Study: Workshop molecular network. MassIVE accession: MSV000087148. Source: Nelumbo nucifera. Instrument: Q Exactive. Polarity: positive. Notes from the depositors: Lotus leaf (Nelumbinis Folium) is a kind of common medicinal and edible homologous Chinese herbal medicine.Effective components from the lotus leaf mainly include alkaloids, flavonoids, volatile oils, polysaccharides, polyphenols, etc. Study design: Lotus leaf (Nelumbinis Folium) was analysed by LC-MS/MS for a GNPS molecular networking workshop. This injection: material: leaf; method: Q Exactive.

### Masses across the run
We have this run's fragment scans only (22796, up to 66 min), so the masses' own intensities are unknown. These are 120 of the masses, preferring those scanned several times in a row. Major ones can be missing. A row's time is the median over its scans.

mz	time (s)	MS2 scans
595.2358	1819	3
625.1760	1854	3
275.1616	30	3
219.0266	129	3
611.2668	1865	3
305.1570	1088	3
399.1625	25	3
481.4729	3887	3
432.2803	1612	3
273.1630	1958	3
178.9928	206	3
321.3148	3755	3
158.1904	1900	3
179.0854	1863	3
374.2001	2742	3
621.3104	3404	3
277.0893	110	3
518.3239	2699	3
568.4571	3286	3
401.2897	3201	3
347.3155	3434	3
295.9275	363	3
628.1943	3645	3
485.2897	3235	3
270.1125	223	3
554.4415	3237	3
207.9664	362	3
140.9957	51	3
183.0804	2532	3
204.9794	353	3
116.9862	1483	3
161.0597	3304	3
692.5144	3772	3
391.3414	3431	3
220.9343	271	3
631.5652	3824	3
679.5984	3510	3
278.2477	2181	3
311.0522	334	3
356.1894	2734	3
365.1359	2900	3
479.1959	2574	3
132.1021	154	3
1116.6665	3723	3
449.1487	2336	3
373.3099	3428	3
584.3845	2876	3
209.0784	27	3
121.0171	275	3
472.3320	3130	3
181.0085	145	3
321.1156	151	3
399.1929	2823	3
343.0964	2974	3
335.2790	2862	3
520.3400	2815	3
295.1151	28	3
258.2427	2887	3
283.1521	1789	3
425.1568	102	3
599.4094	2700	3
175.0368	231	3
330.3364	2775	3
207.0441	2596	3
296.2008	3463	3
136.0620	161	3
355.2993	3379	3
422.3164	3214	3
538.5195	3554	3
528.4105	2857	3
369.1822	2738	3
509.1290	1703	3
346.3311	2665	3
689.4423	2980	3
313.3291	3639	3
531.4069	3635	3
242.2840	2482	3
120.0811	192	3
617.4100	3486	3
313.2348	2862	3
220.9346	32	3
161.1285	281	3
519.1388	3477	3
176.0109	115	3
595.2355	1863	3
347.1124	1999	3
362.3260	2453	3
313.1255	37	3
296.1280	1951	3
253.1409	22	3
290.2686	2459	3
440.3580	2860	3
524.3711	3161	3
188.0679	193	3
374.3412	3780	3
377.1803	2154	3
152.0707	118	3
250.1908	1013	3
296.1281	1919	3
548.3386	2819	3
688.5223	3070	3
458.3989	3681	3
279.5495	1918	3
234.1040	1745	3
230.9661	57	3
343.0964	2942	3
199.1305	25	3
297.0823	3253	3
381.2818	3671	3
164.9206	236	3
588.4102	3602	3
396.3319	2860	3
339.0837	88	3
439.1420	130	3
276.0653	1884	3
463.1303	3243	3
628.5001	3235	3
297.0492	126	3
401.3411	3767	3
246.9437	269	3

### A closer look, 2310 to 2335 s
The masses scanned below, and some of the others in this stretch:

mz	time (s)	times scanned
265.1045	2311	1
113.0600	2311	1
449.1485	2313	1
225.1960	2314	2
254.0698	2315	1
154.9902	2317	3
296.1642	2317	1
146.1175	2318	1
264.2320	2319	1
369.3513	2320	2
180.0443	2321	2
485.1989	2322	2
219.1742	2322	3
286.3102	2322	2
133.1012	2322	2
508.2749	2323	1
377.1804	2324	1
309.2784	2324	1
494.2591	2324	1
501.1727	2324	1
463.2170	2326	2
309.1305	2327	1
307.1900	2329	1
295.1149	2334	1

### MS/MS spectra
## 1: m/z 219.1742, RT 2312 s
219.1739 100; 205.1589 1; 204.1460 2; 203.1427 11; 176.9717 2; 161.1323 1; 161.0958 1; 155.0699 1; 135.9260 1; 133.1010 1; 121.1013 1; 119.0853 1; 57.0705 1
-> Ion formula C15H23O+; adduct and structure open.
Chance of each structure for C15H24O2 [M+H-H2O]+: 0.29 3,5-Di-tert-butyl-4-hydroxybenzyl alcohol, CC(C)(C)c1cc(CO)cc(C(C)(C)C)c1O; 0.05 2,6-di-tert-butyl-4-methoxyphenol, COc1cc(C(C)(C)C)c(O)c(C(C)(C)C)c1; 0.66 other
Fragment ions: m/z 219.1739 C15H23O+ precursor; m/z 205.1589 C14H21O+ loss of CH2; m/z 203.1427 C14H19O+ loss of CH4; m/z 161.1323 C12H17+ loss of C3H6O; m/z 161.0958 C11H13O+ loss of C4H10; m/z 133.1010 C10H13+ loss of C5H10O; m/z 121.1013 C9H13+ loss of C6H10O; m/z 119.0853 C9H11+ loss of C6H12O; m/z 57.0705 C4H9+ loss of C11H14O

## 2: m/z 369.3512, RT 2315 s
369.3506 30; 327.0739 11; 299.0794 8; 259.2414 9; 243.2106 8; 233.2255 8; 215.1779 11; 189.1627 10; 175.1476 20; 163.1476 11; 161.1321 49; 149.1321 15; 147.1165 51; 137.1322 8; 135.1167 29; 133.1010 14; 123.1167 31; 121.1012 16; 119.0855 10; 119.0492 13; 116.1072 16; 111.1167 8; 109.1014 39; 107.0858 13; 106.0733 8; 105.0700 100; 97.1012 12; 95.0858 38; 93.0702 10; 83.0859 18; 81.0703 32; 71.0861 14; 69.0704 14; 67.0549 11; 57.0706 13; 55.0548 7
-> Ion formula C27H45+; adduct and structure open. Likely class: Steroids and steroid derivatives.
Chance of each structure: 0.05 Cholesterol, CC(C)CCCC(C)C1CCC2C3CC=C4CC(O)CCC4(C)C3CCC12C as [M+H-H2O]+; 0.04 CC(C)CCCC(C)C1CCC2C3CCC4CC(O)CC(O)C4(C)C3CCC12C as [M+H-2H2O]+; 0.04 5-beta-cholestan-3-beta,6-beta-diol, CC(C)CCCC(C)C1CCC2C3CC(O)C4CC(O)CCC4(C)C3CCC12C as [M+H-2H2O]+; 0.87 other
Fragment ions: m/z 369.3506 C27H45+ precursor; m/z 259.2414 C19H31+ loss of C8H14; m/z 243.2106 C18H27+ loss of C9H18; m/z 175.1476 C13H19+ loss of C14H26; m/z 163.1476 C12H19+; m/z 161.1321 C12H17+; m/z 149.1321 C11H17+; m/z 147.1165 C11H15+; m/z 137.1322 C10H17+; m/z 135.1167 C10H15+; m/z 133.1010 C10H13+; m/z 123.1167 C9H15+; m/z 121.1012 C9H13+; m/z 119.0855 C9H11+; m/z 111.1167 C8H15+; m/z 109.1014 C8H13+; m/z 107.0858 C8H11+; m/z 105.0700 C8H9+; m/z 97.1012 C7H13+; m/z 95.0858 C7H11+; m/z 93.0702 C7H9+; m/z 83.0859 C6H11+; m/z 81.0703 C6H9+; m/z 71.0861 C5H11+; m/z 69.0704 C5H9+; m/z 67.0549 C5H7+; m/z 57.0706 C4H9+; m/z 55.0548 C4H7+

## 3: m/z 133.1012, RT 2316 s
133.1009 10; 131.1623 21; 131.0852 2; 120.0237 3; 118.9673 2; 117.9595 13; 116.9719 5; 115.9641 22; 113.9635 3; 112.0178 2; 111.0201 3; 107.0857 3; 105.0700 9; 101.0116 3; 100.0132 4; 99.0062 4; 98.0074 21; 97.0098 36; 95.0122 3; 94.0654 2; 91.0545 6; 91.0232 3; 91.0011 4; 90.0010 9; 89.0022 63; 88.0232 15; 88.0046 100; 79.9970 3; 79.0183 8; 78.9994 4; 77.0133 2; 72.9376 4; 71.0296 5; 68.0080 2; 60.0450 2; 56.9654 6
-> Ion formula probably C10H13+. Possibly formed in the source. Much of the strong signal is not assigned to this ion.

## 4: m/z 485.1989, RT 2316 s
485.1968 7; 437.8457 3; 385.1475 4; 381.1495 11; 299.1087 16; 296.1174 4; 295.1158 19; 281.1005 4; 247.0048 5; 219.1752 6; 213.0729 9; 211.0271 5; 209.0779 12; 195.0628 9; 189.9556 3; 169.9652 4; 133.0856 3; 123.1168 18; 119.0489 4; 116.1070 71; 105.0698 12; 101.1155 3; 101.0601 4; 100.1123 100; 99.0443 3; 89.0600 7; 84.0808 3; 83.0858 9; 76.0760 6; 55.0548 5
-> Ion formula C21H34NaO11+; adduct and structure open. A better scan would help confirm this. Much of the strong signal is not assigned to this ion.

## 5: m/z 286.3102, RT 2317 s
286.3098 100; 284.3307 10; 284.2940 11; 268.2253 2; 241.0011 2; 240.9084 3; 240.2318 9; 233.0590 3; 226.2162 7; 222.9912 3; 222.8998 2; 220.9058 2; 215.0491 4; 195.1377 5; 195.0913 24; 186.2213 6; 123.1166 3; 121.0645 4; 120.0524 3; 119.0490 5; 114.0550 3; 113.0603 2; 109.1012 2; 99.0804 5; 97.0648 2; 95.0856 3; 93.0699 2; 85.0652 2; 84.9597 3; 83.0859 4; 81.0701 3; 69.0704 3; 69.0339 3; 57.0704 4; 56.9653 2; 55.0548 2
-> Fragments with one fitting formula: 85.0652 C5H9O+, 83.0859 C6H11+, 81.0701 C6H9+, 69.0704 C5H9+, 69.0339 C4H5O+, 57.0704 C4H9+, 55.0548 C4H7+.

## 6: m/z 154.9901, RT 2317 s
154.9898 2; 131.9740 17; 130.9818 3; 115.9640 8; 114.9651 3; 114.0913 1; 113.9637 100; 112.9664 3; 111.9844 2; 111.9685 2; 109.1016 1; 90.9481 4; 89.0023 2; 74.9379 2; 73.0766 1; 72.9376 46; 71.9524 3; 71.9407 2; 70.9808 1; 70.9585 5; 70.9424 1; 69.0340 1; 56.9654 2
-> Reads as inorganic or metal-containing ion.

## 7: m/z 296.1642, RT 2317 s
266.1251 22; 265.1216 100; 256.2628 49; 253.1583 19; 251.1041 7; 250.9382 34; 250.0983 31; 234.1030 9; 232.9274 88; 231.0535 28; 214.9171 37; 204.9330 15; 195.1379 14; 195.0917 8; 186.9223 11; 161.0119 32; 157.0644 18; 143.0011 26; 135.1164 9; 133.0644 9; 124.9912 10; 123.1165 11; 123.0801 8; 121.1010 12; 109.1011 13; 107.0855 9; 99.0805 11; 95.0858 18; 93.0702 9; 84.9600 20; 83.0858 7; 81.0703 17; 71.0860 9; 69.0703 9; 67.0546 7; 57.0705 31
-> Ion formula C19H22NO2+; adduct and structure open. Much of the strong signal is not assigned to this ion.

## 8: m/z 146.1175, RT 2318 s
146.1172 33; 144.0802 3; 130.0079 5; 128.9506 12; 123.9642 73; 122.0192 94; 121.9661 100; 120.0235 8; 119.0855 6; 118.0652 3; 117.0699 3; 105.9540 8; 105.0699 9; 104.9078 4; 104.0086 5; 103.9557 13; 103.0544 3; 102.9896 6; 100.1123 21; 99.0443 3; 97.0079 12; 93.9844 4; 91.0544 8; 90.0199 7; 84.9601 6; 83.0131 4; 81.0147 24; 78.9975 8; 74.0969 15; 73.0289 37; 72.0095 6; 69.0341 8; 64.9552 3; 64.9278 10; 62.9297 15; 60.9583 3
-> Ion formula probably C7H16NO2+. Much of the strong signal is not assigned to this ion.

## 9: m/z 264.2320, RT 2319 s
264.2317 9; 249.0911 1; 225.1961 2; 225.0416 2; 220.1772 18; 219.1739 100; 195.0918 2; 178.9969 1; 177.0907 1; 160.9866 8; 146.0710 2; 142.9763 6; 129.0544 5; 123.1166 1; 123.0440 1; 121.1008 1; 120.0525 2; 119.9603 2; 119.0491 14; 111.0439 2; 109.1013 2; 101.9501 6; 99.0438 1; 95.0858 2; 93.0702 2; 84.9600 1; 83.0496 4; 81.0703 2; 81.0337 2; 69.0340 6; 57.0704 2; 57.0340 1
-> Ion formula C17H30NO+; adduct and structure open.
Fragment ions: m/z 264.2317 C17H30NO+ precursor; m/z 219.1739 C15H23O+ loss of C2H7N; m/z 119.0491 C8H7O+; m/z 69.0340 C4H5O+ loss of C13H25N

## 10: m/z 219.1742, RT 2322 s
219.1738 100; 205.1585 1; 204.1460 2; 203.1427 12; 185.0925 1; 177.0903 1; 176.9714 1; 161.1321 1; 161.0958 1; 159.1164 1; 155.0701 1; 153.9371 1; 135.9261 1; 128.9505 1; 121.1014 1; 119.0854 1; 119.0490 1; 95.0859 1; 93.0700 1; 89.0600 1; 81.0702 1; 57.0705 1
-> Ion formula C15H23O+; adduct and structure open. Possibly formed in the source.
Fragment ions: m/z 219.1738 C15H23O+ precursor; m/z 205.1585 C14H21O+ loss of CH2; m/z 203.1427 C14H19O+ loss of CH4; m/z 161.1321 C12H17+ loss of C3H6O; m/z 161.0958 C11H13O+ loss of C4H10; m/z 159.1164 C12H15+ loss of C3H8O; m/z 121.1014 C9H13+ loss of C6H10O; m/z 119.0854 C9H11+ loss of C6H12O; m/z 119.0490 C8H7O+ loss of C7H16; m/z 95.0859 C7H11+ loss of C8H12O; m/z 93.0700 C7H9+ loss of C8H14O; m/z 81.0702 C6H9+ loss of C9H14O; m/z 57.0705 C4H9+ loss of C11H14O

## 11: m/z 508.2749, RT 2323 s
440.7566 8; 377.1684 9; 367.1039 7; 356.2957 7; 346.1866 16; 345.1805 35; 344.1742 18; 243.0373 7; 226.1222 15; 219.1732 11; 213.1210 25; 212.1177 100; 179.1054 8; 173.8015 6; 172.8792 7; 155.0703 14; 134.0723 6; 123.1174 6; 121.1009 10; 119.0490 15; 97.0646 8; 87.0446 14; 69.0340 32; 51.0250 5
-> Fragments with one fitting formula: 155.0703 C8H11O3+, 123.1174 C9H15+, 121.1009 C9H13+, 119.0490 C8H7O+, 97.0646 C6H9O+, 87.0446 C4H7O2+, 69.0340 C4H5O+.

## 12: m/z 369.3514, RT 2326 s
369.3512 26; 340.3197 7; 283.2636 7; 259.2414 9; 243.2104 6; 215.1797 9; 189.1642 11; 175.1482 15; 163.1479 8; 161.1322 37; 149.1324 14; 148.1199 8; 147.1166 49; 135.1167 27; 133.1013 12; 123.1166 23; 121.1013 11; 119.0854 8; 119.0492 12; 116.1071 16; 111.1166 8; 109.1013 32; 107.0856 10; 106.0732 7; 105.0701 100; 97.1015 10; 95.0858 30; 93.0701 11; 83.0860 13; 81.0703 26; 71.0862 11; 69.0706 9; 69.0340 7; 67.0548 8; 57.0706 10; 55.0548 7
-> Ion formula C27H45+; adduct and structure open. Likely class: Steroids and steroid derivatives.
Fragment ions: m/z 369.3512 C27H45+ precursor; m/z 259.2414 C19H31+ loss of C8H14; m/z 243.2104 C18H27+ loss of C9H18; m/z 215.1797 C16H23+ loss of C11H22; m/z 189.1642 C14H21+ loss of C13H24; m/z 175.1482 C13H19+ loss of C14H26; m/z 163.1479 C12H19+; m/z 161.1322 C12H17+; m/z 149.1324 C11H17+; m/z 147.1166 C11H15+; m/z 135.1167 C10H15+; m/z 133.1013 C10H13+; m/z 123.1166 C9H15+; m/z 121.1013 C9H13+; m/z 119.0854 C9H11+; m/z 111.1166 C8H15+; m/z 109.1013 C8H13+; m/z 107.0856 C8H11+; m/z 105.0701 C8H9+; m/z 97.1015 C7H13+; m/z 95.0858 C7H11+; m/z 93.0701 C7H9+; m/z 83.0860 C6H11+; m/z 81.0703 C6H9+; m/z 71.0862 C5H11+; m/z 69.0706 C5H9+; m/z 67.0548 C5H7+; m/z 57.0706 C4H9+; m/z 55.0548 C4H7+

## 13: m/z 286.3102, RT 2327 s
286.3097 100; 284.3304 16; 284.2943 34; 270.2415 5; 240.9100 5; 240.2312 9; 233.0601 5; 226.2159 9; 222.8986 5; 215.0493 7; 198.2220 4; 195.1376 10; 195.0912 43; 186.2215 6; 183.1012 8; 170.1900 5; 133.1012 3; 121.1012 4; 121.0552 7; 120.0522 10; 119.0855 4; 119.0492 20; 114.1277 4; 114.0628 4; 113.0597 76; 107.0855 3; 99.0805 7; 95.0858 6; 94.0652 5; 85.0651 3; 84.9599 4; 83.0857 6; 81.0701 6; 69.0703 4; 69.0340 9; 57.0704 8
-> Fragments with one fitting formula: 170.1900 C11H24N+, 83.0857 C6H11+, 81.0701 C6H9+, 69.0703 C5H9+, 69.0340 C4H5O+, 57.0704 C4H9+.

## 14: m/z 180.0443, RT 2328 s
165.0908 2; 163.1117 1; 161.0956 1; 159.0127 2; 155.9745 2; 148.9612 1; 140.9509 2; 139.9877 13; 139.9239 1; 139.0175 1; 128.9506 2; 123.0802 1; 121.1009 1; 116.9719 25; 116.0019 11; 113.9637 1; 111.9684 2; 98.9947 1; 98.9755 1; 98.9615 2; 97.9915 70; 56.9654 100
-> Reads as calcium adduct ion (CaC6H10N3O+).

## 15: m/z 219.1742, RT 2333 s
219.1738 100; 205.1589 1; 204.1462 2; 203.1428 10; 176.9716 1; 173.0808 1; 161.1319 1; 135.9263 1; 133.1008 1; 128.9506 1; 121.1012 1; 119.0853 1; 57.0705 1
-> Ion formula C15H23O+; adduct and structure open. Possibly formed in the source.
Fragment ions: m/z 219.1738 C15H23O+ precursor; m/z 205.1589 C14H21O+ loss of CH2; m/z 203.1428 C14H19O+ loss of CH4; m/z 161.1319 C12H17+ loss of C3H6O; m/z 133.1008 C10H13+ loss of C5H10O; m/z 121.1012 C9H13+ loss of C6H10O; m/z 119.0853 C9H11+ loss of C6H12O; m/z 57.0705 C4H9+ loss of C11H14O

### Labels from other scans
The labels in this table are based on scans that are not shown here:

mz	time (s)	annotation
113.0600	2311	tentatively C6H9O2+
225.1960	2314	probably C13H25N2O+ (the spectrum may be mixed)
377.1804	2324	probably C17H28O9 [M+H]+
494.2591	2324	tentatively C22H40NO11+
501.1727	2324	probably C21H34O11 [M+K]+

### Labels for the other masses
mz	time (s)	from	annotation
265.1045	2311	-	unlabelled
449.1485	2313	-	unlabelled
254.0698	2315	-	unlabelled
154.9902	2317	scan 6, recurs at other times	probably an inorganic or metal-containing ion (perhaps background, or a peak's tail)
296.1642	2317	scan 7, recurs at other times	probably C19H22NO2+ (the spectrum may be mixed) (perhaps background, or a peak's tail)
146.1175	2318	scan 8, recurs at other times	tentatively C7H16NO2+ (the spectrum may be mixed) (perhaps background, or a peak's tail)
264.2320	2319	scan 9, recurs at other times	C17H30NO+ (perhaps background, or a peak's tail)
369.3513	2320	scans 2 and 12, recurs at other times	C27H45+ (perhaps background, or a peak's tail)
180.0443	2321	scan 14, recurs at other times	probably a calcium adduct ion (perhaps background, or a peak's tail)
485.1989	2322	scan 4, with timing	probably [M+Na]+ of the molecule that gives 501.1727 (C21H34O11)
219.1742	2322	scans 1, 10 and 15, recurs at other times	C15H23O+ (perhaps background, or a peak's tail)
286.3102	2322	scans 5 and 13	unlabelled
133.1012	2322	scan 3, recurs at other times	tentatively C10H13+ (the spectrum may be mixed) (perhaps background, or a peak's tail)
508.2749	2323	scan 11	unlabelled
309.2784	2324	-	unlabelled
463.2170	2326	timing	probably [M+H]+ of the molecule that gives 501.1727 (C21H34O11)
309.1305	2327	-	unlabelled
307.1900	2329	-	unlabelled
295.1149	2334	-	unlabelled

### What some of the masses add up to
- At 2324 s, 3 masses probably come from one molecule, C21H34O11: 501.1727 [M+K]+, 463.2170 [M+H]+ and 485.1989 [M+Na]+.